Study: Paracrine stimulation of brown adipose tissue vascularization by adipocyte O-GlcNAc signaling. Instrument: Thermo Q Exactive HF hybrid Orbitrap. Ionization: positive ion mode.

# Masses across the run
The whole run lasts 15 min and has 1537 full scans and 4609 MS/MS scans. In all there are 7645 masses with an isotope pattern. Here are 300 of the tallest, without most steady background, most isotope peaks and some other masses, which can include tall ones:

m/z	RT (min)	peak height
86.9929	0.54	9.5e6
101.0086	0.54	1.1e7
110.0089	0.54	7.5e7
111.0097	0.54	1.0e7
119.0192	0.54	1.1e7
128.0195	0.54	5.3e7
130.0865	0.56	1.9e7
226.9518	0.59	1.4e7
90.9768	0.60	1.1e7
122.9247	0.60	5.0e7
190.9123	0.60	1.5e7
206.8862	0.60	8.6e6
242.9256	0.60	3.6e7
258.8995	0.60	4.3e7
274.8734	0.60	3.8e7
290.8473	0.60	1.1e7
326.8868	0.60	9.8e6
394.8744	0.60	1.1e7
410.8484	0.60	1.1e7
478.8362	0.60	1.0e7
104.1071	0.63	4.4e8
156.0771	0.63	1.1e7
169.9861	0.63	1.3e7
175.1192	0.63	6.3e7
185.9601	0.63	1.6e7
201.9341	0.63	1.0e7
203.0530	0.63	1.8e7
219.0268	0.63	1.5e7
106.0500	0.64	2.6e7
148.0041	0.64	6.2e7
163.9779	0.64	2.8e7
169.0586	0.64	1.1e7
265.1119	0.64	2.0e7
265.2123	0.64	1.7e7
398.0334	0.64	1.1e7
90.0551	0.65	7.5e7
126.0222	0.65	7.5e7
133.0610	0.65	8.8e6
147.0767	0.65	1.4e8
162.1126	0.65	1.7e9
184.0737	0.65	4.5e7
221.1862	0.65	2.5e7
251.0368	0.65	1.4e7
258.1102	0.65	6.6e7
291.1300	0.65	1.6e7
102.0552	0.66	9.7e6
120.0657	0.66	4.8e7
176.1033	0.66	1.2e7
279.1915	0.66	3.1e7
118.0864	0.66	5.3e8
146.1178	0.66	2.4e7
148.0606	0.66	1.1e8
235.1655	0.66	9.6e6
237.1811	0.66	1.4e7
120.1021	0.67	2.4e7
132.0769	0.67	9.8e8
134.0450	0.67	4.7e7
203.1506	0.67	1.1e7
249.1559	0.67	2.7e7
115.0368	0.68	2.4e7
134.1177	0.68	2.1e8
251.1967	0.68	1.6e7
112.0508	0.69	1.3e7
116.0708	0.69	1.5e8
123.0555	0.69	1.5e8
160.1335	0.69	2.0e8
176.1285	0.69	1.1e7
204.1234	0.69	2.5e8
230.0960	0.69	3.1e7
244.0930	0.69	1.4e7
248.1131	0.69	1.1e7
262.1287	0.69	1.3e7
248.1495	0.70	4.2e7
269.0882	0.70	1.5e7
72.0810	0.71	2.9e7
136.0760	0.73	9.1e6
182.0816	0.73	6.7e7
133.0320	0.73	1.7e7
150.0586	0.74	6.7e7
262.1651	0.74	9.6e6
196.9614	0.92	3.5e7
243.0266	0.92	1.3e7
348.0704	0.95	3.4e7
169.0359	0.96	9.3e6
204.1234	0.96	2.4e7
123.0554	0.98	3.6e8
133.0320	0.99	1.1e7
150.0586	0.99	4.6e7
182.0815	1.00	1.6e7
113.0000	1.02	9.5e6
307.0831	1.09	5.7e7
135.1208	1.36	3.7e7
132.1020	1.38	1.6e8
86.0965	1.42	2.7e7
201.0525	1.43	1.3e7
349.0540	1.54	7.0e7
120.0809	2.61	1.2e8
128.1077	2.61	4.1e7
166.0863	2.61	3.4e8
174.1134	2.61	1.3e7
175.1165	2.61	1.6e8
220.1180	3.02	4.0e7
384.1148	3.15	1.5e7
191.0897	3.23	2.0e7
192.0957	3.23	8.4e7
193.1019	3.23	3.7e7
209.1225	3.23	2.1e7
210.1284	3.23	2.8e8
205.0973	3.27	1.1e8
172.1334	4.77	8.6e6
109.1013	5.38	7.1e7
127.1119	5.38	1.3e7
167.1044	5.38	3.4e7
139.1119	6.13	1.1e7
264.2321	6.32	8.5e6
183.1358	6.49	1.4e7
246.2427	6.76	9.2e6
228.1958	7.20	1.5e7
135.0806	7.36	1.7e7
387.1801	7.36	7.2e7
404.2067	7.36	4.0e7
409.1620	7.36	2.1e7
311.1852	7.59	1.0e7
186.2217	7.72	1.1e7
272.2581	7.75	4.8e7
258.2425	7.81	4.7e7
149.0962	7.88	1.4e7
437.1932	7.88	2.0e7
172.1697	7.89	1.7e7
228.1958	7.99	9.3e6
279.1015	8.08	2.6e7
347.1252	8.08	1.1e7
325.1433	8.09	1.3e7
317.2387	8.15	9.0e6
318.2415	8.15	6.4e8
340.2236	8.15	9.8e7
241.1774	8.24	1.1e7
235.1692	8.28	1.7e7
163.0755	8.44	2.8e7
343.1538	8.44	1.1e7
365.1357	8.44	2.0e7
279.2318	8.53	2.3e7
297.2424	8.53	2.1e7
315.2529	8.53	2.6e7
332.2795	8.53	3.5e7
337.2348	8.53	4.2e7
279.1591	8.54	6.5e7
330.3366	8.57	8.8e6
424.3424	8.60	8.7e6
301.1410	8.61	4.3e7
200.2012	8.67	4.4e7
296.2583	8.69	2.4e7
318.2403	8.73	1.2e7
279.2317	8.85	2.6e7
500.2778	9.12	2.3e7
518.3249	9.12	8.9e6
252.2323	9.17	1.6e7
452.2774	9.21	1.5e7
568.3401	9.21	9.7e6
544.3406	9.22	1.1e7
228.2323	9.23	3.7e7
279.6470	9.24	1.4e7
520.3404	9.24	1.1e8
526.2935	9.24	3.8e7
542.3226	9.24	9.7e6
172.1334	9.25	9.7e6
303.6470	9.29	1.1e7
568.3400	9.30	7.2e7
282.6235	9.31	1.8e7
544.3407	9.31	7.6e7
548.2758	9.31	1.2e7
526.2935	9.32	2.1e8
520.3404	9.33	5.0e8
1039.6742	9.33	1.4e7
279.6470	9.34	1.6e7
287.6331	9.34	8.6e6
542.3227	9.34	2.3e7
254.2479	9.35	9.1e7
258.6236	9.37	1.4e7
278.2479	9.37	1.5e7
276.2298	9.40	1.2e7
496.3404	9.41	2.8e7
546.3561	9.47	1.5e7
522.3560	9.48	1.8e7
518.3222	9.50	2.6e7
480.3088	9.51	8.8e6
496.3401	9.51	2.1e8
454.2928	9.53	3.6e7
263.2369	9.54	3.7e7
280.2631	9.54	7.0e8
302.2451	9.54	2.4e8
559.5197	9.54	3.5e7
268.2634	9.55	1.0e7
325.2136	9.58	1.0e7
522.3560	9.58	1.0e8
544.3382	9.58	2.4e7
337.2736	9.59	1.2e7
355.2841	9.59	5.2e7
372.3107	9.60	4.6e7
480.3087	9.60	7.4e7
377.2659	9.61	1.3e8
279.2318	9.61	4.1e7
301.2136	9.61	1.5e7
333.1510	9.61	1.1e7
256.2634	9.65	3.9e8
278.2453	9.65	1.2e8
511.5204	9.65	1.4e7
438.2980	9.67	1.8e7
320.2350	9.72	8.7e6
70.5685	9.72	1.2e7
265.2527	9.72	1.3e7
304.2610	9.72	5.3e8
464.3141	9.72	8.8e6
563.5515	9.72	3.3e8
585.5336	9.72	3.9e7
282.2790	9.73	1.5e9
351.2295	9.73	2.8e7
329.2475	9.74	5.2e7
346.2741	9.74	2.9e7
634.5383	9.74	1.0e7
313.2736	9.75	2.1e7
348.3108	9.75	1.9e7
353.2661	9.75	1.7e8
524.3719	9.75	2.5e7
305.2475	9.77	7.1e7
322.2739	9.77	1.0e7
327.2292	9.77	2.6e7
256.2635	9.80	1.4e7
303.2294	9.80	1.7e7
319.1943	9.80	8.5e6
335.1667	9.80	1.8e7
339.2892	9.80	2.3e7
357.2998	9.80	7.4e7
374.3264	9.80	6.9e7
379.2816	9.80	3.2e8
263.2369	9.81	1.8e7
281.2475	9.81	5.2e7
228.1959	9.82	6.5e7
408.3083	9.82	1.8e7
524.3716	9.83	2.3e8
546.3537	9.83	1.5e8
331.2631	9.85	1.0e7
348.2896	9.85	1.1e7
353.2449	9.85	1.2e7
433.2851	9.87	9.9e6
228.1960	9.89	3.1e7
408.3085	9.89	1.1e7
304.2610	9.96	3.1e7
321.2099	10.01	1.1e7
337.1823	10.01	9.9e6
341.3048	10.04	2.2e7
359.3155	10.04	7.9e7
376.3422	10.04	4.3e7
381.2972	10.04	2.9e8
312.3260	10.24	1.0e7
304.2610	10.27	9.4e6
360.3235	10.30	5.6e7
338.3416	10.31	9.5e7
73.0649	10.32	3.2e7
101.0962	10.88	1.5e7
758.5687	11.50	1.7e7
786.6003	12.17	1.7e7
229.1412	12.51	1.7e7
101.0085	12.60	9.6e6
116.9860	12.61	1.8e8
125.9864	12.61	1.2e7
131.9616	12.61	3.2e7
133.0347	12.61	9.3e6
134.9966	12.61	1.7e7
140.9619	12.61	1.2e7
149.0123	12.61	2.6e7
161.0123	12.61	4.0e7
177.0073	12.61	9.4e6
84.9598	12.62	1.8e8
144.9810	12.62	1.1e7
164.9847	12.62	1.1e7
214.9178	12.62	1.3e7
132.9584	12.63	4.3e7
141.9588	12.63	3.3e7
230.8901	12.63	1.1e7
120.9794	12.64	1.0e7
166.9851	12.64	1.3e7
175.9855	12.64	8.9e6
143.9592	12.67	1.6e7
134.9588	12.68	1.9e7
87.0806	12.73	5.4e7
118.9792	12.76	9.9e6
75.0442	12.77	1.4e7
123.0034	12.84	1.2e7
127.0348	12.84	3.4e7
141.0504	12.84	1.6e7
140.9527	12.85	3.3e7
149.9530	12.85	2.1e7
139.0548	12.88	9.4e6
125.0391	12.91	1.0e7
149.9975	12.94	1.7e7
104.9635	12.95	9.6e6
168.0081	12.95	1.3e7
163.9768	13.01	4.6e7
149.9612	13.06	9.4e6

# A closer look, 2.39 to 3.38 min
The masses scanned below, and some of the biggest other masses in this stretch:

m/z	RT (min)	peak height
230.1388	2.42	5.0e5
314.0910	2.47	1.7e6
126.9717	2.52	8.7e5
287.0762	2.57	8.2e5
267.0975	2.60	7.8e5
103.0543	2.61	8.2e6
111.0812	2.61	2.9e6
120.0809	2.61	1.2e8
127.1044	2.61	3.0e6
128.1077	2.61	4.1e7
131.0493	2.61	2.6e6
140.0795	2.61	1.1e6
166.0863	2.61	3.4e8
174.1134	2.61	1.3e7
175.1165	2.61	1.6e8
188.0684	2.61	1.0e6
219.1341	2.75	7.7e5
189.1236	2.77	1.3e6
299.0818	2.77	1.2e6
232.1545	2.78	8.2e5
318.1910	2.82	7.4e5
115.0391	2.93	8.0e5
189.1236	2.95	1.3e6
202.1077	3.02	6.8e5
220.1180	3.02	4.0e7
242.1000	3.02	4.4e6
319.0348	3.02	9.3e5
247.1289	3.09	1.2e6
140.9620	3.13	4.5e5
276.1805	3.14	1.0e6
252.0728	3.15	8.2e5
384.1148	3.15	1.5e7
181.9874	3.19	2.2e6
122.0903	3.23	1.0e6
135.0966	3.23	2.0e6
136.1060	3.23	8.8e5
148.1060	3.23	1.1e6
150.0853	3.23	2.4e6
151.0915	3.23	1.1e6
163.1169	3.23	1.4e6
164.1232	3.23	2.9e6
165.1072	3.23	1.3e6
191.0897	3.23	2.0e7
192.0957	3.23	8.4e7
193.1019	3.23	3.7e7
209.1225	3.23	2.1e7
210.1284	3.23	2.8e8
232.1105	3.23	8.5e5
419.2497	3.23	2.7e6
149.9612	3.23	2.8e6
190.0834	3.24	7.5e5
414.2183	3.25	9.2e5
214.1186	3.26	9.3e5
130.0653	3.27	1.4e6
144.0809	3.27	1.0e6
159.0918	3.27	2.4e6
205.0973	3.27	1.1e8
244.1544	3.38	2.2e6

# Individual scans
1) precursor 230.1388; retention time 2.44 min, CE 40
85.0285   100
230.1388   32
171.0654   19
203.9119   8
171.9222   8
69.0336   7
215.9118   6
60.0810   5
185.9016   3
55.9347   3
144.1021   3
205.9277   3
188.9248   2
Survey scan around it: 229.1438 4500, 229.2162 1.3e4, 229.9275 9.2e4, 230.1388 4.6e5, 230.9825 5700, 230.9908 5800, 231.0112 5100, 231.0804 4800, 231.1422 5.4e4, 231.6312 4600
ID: CAR 4:1, C11H19NO4, [M+H]+; acylcarnitine by its class-specific fragments. The chain is known only by its carbons and double bonds.
Peaks: 230.1388 = C11H20NO4+ (precursor); 171.0654 = C8H11O4+ loss of C3H9N; 85.0285 = C4H5O2+; 69.0336 = C4H5O+; 60.0810 = C3H10N+

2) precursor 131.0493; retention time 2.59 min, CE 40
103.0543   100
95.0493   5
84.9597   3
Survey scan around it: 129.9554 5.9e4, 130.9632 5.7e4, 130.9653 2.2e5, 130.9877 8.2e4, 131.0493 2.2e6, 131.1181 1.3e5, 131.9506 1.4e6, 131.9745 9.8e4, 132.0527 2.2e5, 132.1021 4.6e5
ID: The ion is C9H7O+.
Peaks: 103.0543 = C8H7+ loss of CO

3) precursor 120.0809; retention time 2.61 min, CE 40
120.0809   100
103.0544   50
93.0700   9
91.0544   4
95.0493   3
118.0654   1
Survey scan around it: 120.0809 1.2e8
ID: The ion is C8H10N+. May be an in-source fragment.
Peaks: 120.0809 = C8H10N+ (precursor); 103.0544 = C8H7+ loss of NH3; 93.0700 = C7H9+ loss of HCN; 91.0544 = C7H7+ loss of CH3N

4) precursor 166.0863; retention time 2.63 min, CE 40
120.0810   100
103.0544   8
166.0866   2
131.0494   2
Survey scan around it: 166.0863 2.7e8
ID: Putatively Phenylalanine (C9H11NO2, [M+H]+): c1ccccc1CC(N)C(=O)O Isomers are not excluded.
Peaks: 166.0866 = C9H12NO2+ (precursor); 131.0494 = C9H7O+ loss of H2O + NH3; 120.0810 = C8H10N+ loss of CH2O2; 103.0544 = C8H7+ loss of CH5NO2

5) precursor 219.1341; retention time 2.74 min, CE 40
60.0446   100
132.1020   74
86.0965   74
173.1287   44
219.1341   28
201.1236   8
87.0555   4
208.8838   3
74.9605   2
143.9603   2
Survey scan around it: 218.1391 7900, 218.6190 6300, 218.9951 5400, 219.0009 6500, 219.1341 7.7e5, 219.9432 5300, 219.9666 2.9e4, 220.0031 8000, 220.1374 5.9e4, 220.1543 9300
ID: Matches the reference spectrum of Serylleucine. Formula C9H18N2O4, ion [M+H]+, structure CC(C)CC(NC(=O)C(N)CO)C(=O)O. Isomers are not excluded.
Peaks: 219.1341 = C9H19N2O4+ (precursor); 201.1236 = C9H17N2O3+ loss of H2O; 173.1287 = C8H17N2O2+ loss of CH2O2; 132.1020 = C6H14NO2+ loss of C3H5NO2; 87.0555 = C3H7N2O+; 86.0965 = C5H12N+; 60.0446 = C2H6NO+

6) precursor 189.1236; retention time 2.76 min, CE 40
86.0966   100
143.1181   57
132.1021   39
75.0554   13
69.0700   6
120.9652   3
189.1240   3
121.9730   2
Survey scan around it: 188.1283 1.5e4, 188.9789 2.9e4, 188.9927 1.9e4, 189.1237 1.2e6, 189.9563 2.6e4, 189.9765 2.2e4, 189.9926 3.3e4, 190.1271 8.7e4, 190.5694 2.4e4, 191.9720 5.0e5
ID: Ion C8H17N2O3+, likely [M+H]+ of C8H16N2O3; structure open.
Peaks: 189.1240 = C8H17N2O3+ (precursor); 143.1181 = C7H15N2O+ loss of CH2O2; 132.1021 = C6H14NO2+ loss of C2H3NO; 86.0966 = C5H12N+; 75.0554 = C2H7N2O+; 69.0700 = C5H9+
Structure candidates for C8H16N2O3 [M+H]+, most likely first: Gly-Ile, CCC(C)C(NC(=O)CN)C(=O)O 16%; Gly-Leu, CC(C)CC(NC(=O)CN)C(=O)O 12%; none of these 72%

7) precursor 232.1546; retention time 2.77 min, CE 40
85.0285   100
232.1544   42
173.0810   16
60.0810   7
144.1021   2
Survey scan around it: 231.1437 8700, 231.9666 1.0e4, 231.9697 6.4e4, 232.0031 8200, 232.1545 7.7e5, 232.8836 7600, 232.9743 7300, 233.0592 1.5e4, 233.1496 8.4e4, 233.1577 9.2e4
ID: CAR 4:0, C11H22NO4, [M]+ (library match).
Peaks: 232.1544 = C11H22NO4+ (precursor); 173.0810 = C8H13O4+ loss of C3H9N; 144.1021 = C7H14NO2+ loss of C4H8O2; 85.0285 = C4H5O2+; 60.0810 = C3H10N+

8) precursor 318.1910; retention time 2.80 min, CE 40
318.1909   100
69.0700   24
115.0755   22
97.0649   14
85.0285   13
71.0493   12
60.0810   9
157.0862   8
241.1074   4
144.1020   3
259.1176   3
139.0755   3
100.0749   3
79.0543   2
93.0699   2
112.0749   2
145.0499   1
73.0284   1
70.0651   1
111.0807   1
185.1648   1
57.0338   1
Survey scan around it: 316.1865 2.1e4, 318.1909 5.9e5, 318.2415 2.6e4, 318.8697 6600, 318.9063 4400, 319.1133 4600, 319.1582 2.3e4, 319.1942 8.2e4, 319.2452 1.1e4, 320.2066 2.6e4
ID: acylcarnitine; CAR 8:1;O2; C15H27NO6; [M+H]+. The places of the oxygens and of any double bond are not determined.
Peaks: 318.1909 = C15H28NO6+ (precursor); 259.1176 = C12H19O6+ loss of C3H9N; 241.1074 = C12H17O5+; 157.0862 = C8H13O3+; 145.0499 = C6H9O4+; 144.1020 = C7H14NO2+; 139.0755 = C8H11O2+; 115.0755 = C6H11O2+; 112.0749 = C6H10NO+; 111.0807 = C7H11O+; 100.0749 = C5H10NO+; 97.0649 = C6H9O+; 93.0699 = C7H9+; 85.0285 = C4H5O2+; 79.0543 = C6H7+; 73.0284 = C3H5O2+; 71.0493 = C4H7O+; 70.0651 = C4H8N+; 69.0700 = C5H9+; 60.0810 = C3H10N+; 57.0338 = C3H5O+

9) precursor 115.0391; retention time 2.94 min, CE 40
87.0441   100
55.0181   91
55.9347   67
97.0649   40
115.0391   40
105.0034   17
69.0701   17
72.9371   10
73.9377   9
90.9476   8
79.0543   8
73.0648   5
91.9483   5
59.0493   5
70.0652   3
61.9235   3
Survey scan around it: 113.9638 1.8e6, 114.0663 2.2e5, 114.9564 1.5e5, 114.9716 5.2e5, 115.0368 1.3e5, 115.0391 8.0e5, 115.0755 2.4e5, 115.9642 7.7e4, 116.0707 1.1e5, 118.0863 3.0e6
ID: Ion C5H7O3+, likely [M+H]+ of C5H6O3; structure open.
Peaks: 115.0391 = C5H7O3+ (precursor); 87.0441 = C4H7O2+ loss of CO; 59.0493 = C3H7O+ loss of C2O2; 55.0181 = C3H3O+ loss of C2H4O2
Structure candidates for C5H6O3 [M+H]+, most likely first: glutaric anhydride, O=C1CCCC(=O)O1 6%; Methylsuccinic anhydride, CC1CC(=O)OC1=O 6%; 3,3-dimethyloxetane-2,4-dione, CC1(C)C(=O)OC1=O 4%; none of these 84%

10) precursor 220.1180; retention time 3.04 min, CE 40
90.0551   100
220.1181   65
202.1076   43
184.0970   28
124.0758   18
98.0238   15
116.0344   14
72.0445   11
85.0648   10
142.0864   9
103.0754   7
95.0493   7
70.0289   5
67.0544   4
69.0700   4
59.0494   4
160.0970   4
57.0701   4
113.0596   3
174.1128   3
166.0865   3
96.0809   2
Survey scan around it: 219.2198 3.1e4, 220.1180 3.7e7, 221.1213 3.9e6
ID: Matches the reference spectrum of pantothenic acid. Formula C9H17NO5, ion [M+H]+, structure O=C(O)CCNC(=O)C(O)C(C)(C)CO. Regioisomers cannot be ruled out by MS2.
Peaks: 220.1181 = C9H18NO5+ (precursor); 202.1076 = C9H16NO4+ loss of H2O; 184.0970 = C9H14NO3+ loss of 2 H2O; 174.1128 = C8H16NO3+ loss of CH2O2; 166.0865 = C9H12NO2+ loss of 3 H2O; 160.0970 = C7H14NO3+ (*CNC(=O)C(O)C(C)(C)CO); 142.0864 = C7H12NO2+ loss of C2H6O3; 124.0758 = C7H10NO+; 116.0344 = C4H6NO3+ (*C(=O)NCCC(=O)O); 113.0596 = C6H9O2+; 103.0754 = C5H11O2+ (*C(O)C(C)(C)CO); 98.0238 = C4H4NO2+; 95.0493 = C6H7O+; 90.0551 = C3H8NO2+; 85.0648 = C5H9O+; 72.0445 = C3H6NO+; 70.0289 = C3H4NO+; 69.0700 = C5H9+; 67.0544 = C5H7+; 59.0494 = C3H7O+; 57.0701 = C4H9+

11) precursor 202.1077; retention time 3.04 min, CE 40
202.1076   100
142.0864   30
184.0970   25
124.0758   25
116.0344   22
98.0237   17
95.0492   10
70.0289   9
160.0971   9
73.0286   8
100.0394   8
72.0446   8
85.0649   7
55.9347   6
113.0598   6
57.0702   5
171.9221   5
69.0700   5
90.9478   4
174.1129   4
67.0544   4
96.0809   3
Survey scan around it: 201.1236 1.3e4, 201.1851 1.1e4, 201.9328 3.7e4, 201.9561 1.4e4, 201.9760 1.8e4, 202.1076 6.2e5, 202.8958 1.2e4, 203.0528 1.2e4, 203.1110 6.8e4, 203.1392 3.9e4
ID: Elutes with scan 10, and the two masses fit one molecule, C9H17NO5, as [M+H]+ there and [M+H-H2O]+ here. The ion is then C9H16NO4+.
Peaks: 202.1076 = C9H16NO4+ (precursor); 184.0970 = C9H14NO3+ loss of H2O; 174.1129 = C8H16NO3+ loss of CO; 160.0971 = C7H14NO3+ loss of C2H2O; 142.0864 = C7H12NO2+ loss of C2H4O2; 124.0758 = C7H10NO+ loss of C2H6O3; 116.0344 = C4H6NO3+ loss of C5H10O; 113.0598 = C6H9O2+ loss of C3H7NO2; 100.0394 = C4H6NO2+; 98.0237 = C4H4NO2+; 96.0809 = C6H10N+; 95.0492 = C6H7O+; 85.0649 = C5H9O+; 73.0286 = C3H5O2+; 72.0446 = C3H6NO+; 70.0289 = C3H4NO+; 69.0700 = C5H9+; 67.0544 = C5H7+; 57.0702 = C4H9+

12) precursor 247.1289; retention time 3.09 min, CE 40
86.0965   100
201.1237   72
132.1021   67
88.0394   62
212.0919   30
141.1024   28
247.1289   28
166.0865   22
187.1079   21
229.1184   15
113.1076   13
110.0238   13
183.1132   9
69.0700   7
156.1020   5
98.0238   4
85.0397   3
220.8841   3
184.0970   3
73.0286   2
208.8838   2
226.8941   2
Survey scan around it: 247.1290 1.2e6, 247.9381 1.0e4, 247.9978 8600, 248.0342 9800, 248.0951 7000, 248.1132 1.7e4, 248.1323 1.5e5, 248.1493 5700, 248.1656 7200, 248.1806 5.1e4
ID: Neutral formula C10H18N2O5 ([M+H]+); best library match aspartylleucine, SMILES CC(C)CC(NC(=O)C(N)CC(=O)O)C(=O)O. No standard was run, so an isomer is possible.
Peaks: 247.1289 = C10H19N2O5+ (precursor); 229.1184 = C10H17N2O4+ loss of H2O; 212.0919 = C10H14NO4+ loss of H2O + NH3; 201.1237 = C9H17N2O3+ loss of CH2O2; 187.1079 = C8H15N2O3+ loss of C2H4O2; 184.0970 = C9H14NO3+ loss of CH5NO2; 183.1132 = C9H15N2O2+ loss of CH2O2 + H2O; 166.0865 = C9H12NO2+; 156.1020 = C8H14NO2+ loss of C2H5NO3; 141.1024 = C7H13N2O+; 132.1021 = C6H14NO2+; 113.1076 = C6H13N2+; 110.0238 = C5H4NO2+; 98.0238 = C4H4NO2+; 88.0394 = C3H6NO2+; 86.0965 = C5H12N+; 85.0397 = C3H5N2O+; 69.0700 = C5H9+

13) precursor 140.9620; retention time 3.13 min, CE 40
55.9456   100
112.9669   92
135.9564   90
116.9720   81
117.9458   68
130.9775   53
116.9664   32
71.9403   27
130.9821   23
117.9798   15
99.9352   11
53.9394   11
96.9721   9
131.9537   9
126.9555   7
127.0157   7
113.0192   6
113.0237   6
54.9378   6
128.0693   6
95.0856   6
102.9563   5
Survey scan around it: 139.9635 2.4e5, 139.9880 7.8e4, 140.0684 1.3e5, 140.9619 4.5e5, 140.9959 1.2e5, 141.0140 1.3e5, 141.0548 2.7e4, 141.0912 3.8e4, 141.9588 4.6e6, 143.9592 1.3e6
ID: Reads as inorganic or metal-containing ion.

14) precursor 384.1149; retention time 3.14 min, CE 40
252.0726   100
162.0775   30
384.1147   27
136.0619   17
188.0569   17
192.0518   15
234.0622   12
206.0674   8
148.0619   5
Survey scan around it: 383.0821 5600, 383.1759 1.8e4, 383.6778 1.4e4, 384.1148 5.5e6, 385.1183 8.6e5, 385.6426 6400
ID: Level 2: S-N6-succinyladenosine | C14H17N5O8 | [M+H]+ | O=C(O)CC(Nc1ncnc2c1ncn2C1OC(CO)C(O)C1O)C(=O)O Isomers are not excluded.
Peaks: 384.1147 = C14H18N5O8+ (precursor); 252.0726 = C9H10N5O4+ (*n1cnc2c(NC(CC(=O)O)C(=O)O)ncnc21); 206.0674 = C8H8N5O2+; 192.0518 = C7H6N5O2+; 188.0569 = C8H6N5O+; 162.0775 = C7H8N5+; 148.0619 = C6H6N5+; 136.0619 = C5H6N5+ protonated adenine

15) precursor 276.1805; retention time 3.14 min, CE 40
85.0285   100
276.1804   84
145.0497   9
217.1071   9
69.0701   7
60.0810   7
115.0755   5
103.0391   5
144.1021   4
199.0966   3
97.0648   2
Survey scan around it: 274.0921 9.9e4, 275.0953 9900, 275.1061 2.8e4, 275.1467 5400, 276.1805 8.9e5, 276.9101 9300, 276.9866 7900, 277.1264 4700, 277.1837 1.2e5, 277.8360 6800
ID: acylcarnitine; CAR 6:0;O; C13H25NO5; [M+H]+.
Peaks: 276.1804 = C13H26NO5+ (precursor); 217.1071 = C10H17O5+ loss of C3H9N; 145.0497 = C6H9O4+; 115.0755 = C6H11O2+; 103.0391 = C4H7O3+; 85.0285 = C4H5O2+; 69.0701 = C5H9+; 60.0810 = C3H10N+

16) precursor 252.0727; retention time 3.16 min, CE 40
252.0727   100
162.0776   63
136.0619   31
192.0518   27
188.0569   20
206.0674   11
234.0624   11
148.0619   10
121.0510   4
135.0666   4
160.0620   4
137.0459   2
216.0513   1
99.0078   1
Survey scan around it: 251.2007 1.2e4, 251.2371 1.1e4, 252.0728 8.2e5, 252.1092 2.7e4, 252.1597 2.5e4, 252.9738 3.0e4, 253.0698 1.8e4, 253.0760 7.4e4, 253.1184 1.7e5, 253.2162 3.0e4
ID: Appears at about the same time as scan 14, which has this ion among its fragments, so it may be a piece broken off in the ion source. Going by this scan only: The ion is C9H10N5O4+. Class: Carboxylic acids and derivatives.
Peaks: 252.0727 = C9H10N5O4+ (precursor); 234.0624 = C9H8N5O3+ loss of H2O; 206.0674 = C8H8N5O2+ loss of CH2O2; 192.0518 = C7H6N5O2+ loss of C2H4O2; 188.0569 = C8H6N5O+ loss of CH2O2 + H2O; 162.0776 = C7H8N5+ loss of C2H2O4; 160.0620 = C7H6N5+ loss of C2H4O4; 148.0619 = C6H6N5+; 136.0619 = C5H6N5+; 135.0666 = C6H7N4+; 121.0510 = C5H5N4+

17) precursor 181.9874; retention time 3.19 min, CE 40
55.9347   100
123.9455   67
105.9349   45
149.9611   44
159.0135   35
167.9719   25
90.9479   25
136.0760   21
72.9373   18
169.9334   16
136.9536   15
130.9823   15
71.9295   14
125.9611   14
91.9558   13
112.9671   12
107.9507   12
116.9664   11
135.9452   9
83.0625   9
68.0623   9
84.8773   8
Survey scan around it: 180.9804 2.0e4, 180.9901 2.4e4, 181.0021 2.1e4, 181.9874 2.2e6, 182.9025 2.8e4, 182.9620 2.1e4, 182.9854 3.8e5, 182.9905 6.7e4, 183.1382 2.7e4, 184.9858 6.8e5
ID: Reads as inorganic or metal-containing ion.

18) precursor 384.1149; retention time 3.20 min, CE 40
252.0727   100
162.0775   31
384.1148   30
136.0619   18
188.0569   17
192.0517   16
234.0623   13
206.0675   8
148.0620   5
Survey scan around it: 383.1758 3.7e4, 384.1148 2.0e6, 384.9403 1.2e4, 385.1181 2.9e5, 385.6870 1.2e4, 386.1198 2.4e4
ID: C14H17N5O8, seen as [M+H]+. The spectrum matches S-N6-succinyladenosine, O=C(O)CC(Nc1ncnc2c1ncn2C1OC(CO)C(O)C1O)C(=O)O (MSI level 2).
Peaks: 384.1148 = C14H18N5O8+ (precursor); 252.0727 = C9H10N5O4+ (*n1cnc2c(NC(CC(=O)O)C(=O)O)ncnc21); 206.0675 = C8H8N5O2+; 192.0517 = C7H6N5O2+; 188.0569 = C8H6N5O+; 162.0775 = C7H8N5+; 148.0620 = C6H6N5+; 136.0619 = C5H6N5+ protonated adenine

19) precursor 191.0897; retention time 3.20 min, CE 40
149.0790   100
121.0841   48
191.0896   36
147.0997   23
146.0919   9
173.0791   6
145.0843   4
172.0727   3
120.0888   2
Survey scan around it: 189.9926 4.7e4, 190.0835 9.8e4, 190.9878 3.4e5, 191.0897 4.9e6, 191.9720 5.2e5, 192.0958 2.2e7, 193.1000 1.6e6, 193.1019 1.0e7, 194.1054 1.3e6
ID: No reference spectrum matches. No formula scored well. Losses from the precursor: C2H2O to 149.0790, CO2 to 147.0997.

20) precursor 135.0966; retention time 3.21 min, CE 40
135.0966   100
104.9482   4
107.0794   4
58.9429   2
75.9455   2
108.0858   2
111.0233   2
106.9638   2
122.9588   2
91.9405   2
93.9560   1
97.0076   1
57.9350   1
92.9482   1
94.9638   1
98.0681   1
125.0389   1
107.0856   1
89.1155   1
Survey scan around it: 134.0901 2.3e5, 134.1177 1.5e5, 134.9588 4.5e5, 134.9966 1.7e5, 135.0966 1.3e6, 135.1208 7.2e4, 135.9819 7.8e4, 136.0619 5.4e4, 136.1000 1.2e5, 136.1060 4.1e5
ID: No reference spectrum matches. No formula scored well. Losses from the precursor: HCN to 108.0858.

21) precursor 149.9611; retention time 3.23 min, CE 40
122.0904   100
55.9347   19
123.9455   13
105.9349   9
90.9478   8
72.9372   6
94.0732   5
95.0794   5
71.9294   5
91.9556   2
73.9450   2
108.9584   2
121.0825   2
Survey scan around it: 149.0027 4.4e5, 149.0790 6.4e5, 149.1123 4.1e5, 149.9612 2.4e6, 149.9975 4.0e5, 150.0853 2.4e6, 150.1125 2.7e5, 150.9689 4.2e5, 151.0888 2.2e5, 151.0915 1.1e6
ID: Reads as inorganic or metal-containing ion. A better scan would help confirm this. The spectrum may be mixed.

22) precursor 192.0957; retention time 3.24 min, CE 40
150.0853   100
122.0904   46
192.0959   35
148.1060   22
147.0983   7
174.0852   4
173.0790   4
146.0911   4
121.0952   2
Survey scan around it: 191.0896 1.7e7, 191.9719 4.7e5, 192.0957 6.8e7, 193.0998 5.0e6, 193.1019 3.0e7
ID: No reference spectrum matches. No formula scored well. Losses from the precursor: C2H2O to 150.0853, CO2 to 148.1060.

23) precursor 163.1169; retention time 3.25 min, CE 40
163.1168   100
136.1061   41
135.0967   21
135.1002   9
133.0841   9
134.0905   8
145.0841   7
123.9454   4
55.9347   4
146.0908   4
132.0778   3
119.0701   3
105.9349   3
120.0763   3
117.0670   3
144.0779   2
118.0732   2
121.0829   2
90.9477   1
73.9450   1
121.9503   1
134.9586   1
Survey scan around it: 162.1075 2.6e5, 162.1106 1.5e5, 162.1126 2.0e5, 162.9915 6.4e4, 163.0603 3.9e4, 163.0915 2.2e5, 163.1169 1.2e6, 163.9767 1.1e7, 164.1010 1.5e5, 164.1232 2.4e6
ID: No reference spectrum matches. No formula scored well. Losses from the precursor: HCN to 136.1061.

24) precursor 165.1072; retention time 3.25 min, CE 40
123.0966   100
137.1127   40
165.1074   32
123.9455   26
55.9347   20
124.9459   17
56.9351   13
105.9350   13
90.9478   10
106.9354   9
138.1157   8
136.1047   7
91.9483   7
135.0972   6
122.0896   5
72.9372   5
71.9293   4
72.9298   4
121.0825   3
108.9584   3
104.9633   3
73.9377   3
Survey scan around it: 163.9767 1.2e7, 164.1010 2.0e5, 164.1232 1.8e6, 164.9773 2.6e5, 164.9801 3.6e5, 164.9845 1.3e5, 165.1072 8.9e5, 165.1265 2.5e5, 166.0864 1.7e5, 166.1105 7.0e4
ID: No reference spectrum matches. No formula scored well. Losses from the precursor: CO to 137.1127, C2H2O to 123.0966. The spectrum may be mixed.

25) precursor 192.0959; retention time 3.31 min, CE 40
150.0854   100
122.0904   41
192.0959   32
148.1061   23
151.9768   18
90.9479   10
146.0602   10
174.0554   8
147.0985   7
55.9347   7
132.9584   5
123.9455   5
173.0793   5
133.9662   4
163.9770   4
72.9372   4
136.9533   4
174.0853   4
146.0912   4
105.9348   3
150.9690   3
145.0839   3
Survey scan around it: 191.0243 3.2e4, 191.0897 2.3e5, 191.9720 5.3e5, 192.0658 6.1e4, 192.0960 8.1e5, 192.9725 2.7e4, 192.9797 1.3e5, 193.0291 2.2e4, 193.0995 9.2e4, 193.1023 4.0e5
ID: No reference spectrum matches. No formula scored well. Losses from the precursor: C2H2O to 150.0854, CO2 to 148.1061.

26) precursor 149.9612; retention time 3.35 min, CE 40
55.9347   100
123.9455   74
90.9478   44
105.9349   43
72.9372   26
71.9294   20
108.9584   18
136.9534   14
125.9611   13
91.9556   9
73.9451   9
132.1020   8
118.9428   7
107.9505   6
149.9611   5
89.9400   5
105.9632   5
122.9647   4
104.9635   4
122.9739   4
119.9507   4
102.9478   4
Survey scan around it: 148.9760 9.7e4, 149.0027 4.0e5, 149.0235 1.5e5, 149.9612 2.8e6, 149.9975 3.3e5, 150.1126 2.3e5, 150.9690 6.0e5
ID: Reads as inorganic or metal-containing ion.

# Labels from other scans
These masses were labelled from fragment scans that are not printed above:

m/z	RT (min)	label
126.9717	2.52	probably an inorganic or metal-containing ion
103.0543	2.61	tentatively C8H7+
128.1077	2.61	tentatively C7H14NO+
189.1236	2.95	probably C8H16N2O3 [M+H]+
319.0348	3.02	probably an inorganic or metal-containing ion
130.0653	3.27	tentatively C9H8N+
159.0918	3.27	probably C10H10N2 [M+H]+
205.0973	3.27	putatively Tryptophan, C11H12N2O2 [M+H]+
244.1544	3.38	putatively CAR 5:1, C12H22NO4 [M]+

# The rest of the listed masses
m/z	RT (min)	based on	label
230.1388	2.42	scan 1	CAR 4:1, C11H19NO4 [M+H]+
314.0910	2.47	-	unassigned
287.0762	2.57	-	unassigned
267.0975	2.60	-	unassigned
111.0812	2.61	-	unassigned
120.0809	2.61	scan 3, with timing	C8H10N+, probably an in-source fragment of the molecule that gives 166.0863 (putatively Phenylalanine)
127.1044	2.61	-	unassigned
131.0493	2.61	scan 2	C9H7O+
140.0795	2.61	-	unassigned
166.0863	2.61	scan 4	putatively Phenylalanine, C9H11NO2 [M+H]+
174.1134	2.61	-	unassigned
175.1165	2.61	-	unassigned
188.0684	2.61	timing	probably [M+Na]+ of the molecule that gives 166.0863 (putatively Phenylalanine)
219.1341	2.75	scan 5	putatively Serylleucine or an isomer, C9H18N2O4 [M+H]+
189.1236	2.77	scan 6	probably C8H16N2O3 [M+H]+
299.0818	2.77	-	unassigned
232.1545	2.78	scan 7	putatively CAR 4:0, C11H22NO4 [M]+
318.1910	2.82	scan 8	CAR 8:1;O2, C15H27NO6 [M+H]+
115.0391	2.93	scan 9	probably C5H6O3 [M+H]+
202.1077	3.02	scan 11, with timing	probably [M+H-H2O]+ of the molecule that gives 220.1180 (putatively pantothenic acid)
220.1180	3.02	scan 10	putatively pantothenic acid, C9H17NO5 [M+H]+
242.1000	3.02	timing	probably [M+Na]+ of the molecule that gives 220.1180 (putatively pantothenic acid)
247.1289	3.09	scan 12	putatively aspartylleucine or an isomer, C10H18N2O5 [M+H]+
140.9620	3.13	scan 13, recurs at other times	probably an inorganic or metal-containing ion (perhaps background, or a peak's tail)
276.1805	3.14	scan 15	CAR 6:0;O, C13H25NO5 [M+H]+
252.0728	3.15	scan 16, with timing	C9H10N5O4+, probably an in-source fragment of the molecule that gives 384.1148 (putatively S-N6-succinyladenosine)
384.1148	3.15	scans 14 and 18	putatively S-N6-succinyladenosine, C14H17N5O8 [M+H]+
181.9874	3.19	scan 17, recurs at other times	probably an inorganic or metal-containing ion (perhaps background, or a peak's tail)
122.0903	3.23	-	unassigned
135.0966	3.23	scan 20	unassigned
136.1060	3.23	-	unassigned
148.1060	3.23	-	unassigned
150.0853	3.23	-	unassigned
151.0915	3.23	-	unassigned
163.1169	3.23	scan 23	unassigned
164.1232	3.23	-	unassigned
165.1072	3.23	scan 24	unassigned
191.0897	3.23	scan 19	unassigned
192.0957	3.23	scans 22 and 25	unassigned
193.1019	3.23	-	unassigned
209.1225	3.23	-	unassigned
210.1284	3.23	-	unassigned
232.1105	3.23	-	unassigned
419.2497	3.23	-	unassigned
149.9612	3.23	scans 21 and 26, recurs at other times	probably an inorganic or metal-containing ion (perhaps background, or a peak's tail)
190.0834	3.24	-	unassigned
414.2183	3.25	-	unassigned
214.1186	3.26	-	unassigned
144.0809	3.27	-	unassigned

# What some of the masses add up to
- At 2.61 min, 3 masses probably come from one molecule, putatively Phenylalanine (C9H11NO2): 166.0863 [M+H]+, 188.0684 [M+Na]+ and 120.0809 fragment.
- At 3.02 min, 3 masses probably come from one molecule, putatively pantothenic acid (C9H17NO5): 220.1180 [M+H]+, 242.1000 [M+Na]+ and 202.1077 [M+H-H2O]+.
- At 3.15 min, 2 masses probably come from one molecule, putatively S-N6-succinyladenosine (C14H17N5O8): 384.1148 [M+H]+ and 252.0728 fragment.